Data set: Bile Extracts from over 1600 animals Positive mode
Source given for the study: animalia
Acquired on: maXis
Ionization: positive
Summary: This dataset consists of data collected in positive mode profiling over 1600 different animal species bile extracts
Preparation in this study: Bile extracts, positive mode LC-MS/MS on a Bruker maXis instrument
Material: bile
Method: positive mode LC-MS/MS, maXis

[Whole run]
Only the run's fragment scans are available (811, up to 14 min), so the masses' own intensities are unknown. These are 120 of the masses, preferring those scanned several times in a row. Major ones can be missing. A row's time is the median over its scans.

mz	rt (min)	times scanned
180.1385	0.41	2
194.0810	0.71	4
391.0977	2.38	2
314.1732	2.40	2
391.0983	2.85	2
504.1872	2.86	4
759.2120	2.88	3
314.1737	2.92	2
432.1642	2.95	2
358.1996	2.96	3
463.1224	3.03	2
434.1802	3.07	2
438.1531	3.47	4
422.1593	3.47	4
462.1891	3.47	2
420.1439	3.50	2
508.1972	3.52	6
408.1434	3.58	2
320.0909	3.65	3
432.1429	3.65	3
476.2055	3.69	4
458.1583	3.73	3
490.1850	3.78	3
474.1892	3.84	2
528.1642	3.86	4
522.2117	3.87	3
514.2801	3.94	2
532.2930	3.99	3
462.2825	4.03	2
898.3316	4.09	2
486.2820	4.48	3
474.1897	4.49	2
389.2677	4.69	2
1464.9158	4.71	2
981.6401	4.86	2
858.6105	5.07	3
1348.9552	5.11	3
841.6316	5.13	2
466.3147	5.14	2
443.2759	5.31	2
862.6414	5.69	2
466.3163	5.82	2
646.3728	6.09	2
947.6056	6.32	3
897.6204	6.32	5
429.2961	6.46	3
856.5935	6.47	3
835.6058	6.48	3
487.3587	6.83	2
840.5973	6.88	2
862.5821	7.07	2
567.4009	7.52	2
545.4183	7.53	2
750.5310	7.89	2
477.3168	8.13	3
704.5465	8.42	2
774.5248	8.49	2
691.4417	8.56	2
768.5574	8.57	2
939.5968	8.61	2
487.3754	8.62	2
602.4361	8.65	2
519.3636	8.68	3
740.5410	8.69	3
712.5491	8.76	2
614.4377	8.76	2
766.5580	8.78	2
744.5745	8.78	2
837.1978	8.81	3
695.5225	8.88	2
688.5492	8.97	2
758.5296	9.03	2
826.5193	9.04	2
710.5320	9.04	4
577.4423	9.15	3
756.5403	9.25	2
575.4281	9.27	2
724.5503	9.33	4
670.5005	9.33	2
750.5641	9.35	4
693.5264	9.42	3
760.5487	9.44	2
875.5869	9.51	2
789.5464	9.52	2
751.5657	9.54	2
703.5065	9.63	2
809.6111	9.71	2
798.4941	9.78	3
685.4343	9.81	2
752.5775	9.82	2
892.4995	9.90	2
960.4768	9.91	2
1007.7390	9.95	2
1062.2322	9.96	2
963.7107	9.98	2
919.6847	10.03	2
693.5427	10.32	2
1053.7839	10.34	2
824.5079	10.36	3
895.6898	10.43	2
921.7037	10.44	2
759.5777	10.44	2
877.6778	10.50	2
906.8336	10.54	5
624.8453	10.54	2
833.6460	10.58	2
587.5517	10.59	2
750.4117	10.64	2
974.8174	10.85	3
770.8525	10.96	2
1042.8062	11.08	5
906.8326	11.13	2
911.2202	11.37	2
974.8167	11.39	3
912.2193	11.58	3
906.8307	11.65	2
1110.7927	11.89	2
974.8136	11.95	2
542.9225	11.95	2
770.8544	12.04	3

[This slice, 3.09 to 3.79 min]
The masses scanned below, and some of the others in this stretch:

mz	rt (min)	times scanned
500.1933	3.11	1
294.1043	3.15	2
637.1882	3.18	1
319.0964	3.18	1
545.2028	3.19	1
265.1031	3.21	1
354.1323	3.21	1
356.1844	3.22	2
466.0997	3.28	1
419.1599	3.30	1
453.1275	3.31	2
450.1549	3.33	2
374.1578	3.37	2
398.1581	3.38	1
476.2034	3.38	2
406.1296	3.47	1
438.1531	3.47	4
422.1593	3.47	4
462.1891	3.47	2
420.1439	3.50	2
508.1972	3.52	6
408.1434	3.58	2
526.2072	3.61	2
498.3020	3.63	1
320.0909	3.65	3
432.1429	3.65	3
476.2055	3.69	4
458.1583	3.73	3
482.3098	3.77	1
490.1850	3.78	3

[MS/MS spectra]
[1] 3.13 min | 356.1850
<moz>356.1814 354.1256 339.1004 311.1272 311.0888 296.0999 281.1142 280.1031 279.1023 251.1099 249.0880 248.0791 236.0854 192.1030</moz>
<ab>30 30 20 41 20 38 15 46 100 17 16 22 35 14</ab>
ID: Neutral losses: C2H7N to 311.1272. The ion is C21H26NO4+. Some main peaks are unassigned, so the spectrum may be mixed.

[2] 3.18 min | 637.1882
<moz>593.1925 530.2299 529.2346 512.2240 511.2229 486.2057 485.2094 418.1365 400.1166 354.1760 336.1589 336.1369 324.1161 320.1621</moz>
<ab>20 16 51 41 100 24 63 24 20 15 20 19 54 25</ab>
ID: No formula scored well. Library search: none.

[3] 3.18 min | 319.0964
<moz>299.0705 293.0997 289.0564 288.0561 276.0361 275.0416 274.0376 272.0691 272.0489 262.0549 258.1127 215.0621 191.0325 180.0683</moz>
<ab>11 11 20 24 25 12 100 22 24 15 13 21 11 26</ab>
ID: Neutral losses: CH5N to 288.0561, C2H7N to 274.0376. No formula scored well. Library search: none.

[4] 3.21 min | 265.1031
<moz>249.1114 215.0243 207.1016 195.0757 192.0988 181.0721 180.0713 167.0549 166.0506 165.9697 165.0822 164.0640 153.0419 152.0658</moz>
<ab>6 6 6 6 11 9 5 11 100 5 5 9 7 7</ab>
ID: No formula scored well. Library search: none.

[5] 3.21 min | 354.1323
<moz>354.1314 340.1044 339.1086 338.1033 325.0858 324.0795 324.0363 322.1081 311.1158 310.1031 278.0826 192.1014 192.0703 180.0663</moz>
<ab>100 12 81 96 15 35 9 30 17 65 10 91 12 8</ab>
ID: The ion is C20H20NO5+. Estimated probability 0.97.

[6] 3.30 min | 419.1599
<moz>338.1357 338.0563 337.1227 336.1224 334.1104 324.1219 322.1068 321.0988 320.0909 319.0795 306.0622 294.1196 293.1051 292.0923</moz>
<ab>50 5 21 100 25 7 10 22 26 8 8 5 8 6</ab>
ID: Candidate ion formulas, none certain: C21H24FN2O6+, score 0.84. The first would be C21H23FN2O6 as [M+H]+. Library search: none.

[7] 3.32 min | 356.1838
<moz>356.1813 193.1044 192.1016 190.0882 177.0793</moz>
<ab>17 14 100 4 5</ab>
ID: The ion is C21H26NO4+. Estimated probability 1.00. Likely class: Protoberberine alkaloids and derivatives.

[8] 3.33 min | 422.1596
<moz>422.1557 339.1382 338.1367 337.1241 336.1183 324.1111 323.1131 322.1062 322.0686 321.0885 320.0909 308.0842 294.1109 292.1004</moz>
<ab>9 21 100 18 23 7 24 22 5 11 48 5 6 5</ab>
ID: Candidate ion formulas, none certain: C24H24NO6+, score 0.47. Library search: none.

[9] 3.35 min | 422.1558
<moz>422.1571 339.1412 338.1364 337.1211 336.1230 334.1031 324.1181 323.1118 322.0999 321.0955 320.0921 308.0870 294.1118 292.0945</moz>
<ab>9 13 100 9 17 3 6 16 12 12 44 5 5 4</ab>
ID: Candidate ion formulas, none certain: C19H24N3O8+, score 0.20; C22H25NNaO6+, score 0.12. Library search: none.

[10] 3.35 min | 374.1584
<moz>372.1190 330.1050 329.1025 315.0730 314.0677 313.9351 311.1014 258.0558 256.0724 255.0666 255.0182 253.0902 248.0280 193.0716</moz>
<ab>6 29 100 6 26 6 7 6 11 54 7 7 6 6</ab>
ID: Neutral losses: C2H7N to 329.1025. Tentative composition C20H24NO6+. Estimated probability 0.55.

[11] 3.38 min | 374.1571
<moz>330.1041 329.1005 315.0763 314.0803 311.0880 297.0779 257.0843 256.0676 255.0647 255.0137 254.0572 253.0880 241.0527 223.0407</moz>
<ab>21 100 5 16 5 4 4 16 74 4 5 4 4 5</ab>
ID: Neutral losses: C2H7N to 329.1005. Tentative composition C20H24NO6+. Estimated probability 0.83.

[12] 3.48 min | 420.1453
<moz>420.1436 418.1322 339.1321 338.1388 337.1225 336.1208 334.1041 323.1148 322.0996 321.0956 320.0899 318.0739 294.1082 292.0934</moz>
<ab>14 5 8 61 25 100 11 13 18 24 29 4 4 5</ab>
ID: Candidate ion formulas, none certain: C21H26NO6S+, score 0.15. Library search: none.

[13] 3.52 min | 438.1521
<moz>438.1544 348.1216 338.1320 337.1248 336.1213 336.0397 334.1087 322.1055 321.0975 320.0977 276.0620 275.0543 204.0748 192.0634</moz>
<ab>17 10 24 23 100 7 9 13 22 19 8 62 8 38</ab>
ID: Candidate ion formulas, none certain: C16H28N3O9S+, score 0.20. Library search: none.

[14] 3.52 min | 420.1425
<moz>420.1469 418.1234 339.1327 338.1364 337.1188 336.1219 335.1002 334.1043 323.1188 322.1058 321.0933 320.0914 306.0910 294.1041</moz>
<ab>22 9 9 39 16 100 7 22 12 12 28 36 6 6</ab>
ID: Candidate ion formulas, none certain: C22H21F3NO4+, score 0.87; C16H26N3O8S+, score 0.08. The first would be C22H20F3NO4 as [M+H]+. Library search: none.

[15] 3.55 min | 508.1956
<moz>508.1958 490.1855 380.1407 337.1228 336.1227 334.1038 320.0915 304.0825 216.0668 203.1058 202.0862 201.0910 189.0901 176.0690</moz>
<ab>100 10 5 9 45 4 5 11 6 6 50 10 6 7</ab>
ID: Neutral losses: H2O to 490.1855. Candidate ion formulas, none certain: C28H30NO8+, score 0.79. The first would be C28H29NO8 as [M+H]+. If C28H30NO8+: fragment formulas: 336.1227 C20H18NO4+, 304.0825 C15H14NO6+, 202.0862 C12H12NO2+. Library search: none.

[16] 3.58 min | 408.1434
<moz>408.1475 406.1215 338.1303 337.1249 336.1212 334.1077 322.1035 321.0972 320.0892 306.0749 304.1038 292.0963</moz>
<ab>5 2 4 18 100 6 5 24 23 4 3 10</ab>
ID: Likely formula C23H22NO6 ([M]+, ion C23H22NO6+). Estimated probability 0.83.

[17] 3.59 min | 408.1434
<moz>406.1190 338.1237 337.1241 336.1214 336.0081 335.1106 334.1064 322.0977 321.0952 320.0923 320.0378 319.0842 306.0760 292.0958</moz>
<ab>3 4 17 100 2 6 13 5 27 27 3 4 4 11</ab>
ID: Likely formula C23H22NO6 ([M]+, ion C23H22NO6+). Estimated probability 0.82.

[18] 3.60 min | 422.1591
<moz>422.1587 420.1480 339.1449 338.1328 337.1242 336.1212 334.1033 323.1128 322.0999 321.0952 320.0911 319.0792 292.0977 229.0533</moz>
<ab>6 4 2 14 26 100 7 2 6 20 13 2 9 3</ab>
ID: Tentative composition C24H24NO6+. Estimated probability 0.72.

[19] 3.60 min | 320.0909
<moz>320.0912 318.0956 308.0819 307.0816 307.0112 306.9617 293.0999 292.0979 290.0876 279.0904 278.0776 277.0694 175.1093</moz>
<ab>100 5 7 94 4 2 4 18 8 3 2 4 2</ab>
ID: The ion is C19H14NO4+. May be an in-source fragment. Estimated probability 0.96.

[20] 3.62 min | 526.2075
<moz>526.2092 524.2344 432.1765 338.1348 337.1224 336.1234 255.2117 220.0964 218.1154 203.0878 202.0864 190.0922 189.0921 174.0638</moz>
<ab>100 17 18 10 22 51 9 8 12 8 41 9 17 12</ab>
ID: No formula scored well. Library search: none.

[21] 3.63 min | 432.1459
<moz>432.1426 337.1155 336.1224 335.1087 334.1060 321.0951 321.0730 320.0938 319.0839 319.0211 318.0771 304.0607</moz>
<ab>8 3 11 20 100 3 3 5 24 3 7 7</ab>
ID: Likely formula C25H21NO6 ([M+H]+, ion C25H22NO6+). Estimated probability 0.72.
Structure candidates for C25H21NO6 [M+H]+, most likely first: 0.07 COc1c(O)ccc2c1C(C1C=C(C)C(=O)O1)N(C)c1c-2ccc2cc3c(cc12)OCO3 (in silico) | 0.07 COc1ccc2c(c1OC)C(C1C=C(C)C(=O)O1)Nc1c-2ccc2cc3c(cc12)OCO3 (in silico) | 0.86 none of these

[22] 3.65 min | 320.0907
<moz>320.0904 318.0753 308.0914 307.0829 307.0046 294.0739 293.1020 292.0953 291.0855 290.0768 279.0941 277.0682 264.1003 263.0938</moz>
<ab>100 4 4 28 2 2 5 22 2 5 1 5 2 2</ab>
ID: The ion is C19H14NO4+. May be an in-source fragment. Estimated probability 0.96.

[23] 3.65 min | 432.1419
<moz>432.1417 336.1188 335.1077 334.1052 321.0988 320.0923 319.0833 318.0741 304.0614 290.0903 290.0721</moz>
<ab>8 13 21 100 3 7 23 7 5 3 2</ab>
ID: Likely formula C25H21NO6 ([M+H]+, ion C25H22NO6+). Estimated probability 0.72.
Structure candidates for C25H21NO6 [M+H]+, most likely first: 0.07 COc1c(O)ccc2c1C(C1C=C(C)C(=O)O1)N(C)c1c-2ccc2cc3c(cc12)OCO3 (in silico) | 0.07 COc1ccc2c(c1OC)C(C1C=C(C)C(=O)O1)Nc1c-2ccc2cc3c(cc12)OCO3 (in silico) | 0.86 none of these

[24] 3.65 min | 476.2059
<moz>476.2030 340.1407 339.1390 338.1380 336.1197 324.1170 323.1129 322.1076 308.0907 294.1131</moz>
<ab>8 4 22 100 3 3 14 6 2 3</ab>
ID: Candidate ion formulas, none certain: C28H30NO6+, score 0.51. The first would be C28H29NO6 as [M+H]+. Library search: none.

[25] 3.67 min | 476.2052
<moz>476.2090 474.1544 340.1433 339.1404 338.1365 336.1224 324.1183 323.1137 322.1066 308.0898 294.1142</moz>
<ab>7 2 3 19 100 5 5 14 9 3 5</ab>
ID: Candidate ion formulas, none certain: C28H30NO6+, score 0.44. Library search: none.

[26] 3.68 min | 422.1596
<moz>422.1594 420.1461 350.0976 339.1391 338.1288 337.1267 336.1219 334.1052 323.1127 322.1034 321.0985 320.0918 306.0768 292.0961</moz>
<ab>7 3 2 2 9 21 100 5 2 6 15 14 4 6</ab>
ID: Peaks explained: 336.1219 C20H18NO4+, 320.0918 C19H14NO4+. Tentative composition C24H24NO6+. Estimated probability 0.72.

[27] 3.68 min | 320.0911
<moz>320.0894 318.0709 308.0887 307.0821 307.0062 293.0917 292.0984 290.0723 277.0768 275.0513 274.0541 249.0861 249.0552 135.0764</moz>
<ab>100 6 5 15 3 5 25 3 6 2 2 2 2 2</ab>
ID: Neutral losses: CO to 292.0984. Fragments: 292.0984 C18H14NO3+, 249.0552 C16H9O3+. Tentative composition C19H14NO4+. May be an in-source fragment. Estimated probability 0.66.

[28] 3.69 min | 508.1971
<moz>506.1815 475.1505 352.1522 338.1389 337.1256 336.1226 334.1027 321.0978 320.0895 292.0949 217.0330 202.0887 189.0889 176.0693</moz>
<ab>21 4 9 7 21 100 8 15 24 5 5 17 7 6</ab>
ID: Candidate ion formulas, none certain: C20H34N3O10S+, score 0.10. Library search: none.

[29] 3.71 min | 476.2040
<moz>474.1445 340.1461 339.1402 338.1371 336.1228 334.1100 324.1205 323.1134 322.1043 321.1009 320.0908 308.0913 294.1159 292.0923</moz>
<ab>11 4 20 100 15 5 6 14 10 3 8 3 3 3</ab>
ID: Candidate ion formulas, none certain: C28H30NO6+, score 0.16. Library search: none.

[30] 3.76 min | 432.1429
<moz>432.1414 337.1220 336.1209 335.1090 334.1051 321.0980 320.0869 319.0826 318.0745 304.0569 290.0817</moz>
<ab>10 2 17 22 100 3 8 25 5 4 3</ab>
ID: Likely formula C25H21NO6 ([M+H]+, ion C25H22NO6+). Estimated probability 0.72.
Structure candidates for C25H21NO6 [M+H]+, most likely first: 0.07 COc1c(O)ccc2c1C(C1C=C(C)C(=O)O1)N(C)c1c-2ccc2cc3c(cc12)OCO3 (in silico) | 0.07 COc1ccc2c(c1OC)C(C1C=C(C)C(=O)O1)Nc1c-2ccc2cc3c(cc12)OCO3 (in silico) | 0.86 none of these

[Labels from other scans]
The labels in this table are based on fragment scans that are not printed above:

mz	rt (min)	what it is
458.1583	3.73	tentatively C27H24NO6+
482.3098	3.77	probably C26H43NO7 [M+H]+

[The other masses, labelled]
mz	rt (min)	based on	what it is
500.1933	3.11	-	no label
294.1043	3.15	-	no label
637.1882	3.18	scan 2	no label
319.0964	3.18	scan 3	no label
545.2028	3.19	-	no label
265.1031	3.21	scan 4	no label
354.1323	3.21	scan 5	C20H20NO5+
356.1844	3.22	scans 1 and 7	probably C21H26NO4+ (the spectrum may be mixed)
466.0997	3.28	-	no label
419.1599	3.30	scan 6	no label
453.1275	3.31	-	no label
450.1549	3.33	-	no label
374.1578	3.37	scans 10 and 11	tentatively C20H24NO6+
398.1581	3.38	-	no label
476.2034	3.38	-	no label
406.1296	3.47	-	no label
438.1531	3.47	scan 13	no label
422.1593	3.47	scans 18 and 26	tentatively C24H24NO6+
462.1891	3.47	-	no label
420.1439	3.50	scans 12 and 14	no label
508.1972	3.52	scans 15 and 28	no label
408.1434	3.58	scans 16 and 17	probably C23H22NO6 [M]+
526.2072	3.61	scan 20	no label
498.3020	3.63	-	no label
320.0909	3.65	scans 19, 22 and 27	C19H14NO4+
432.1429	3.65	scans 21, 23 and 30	probably C25H21NO6 [M+H]+
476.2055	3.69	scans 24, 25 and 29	no label
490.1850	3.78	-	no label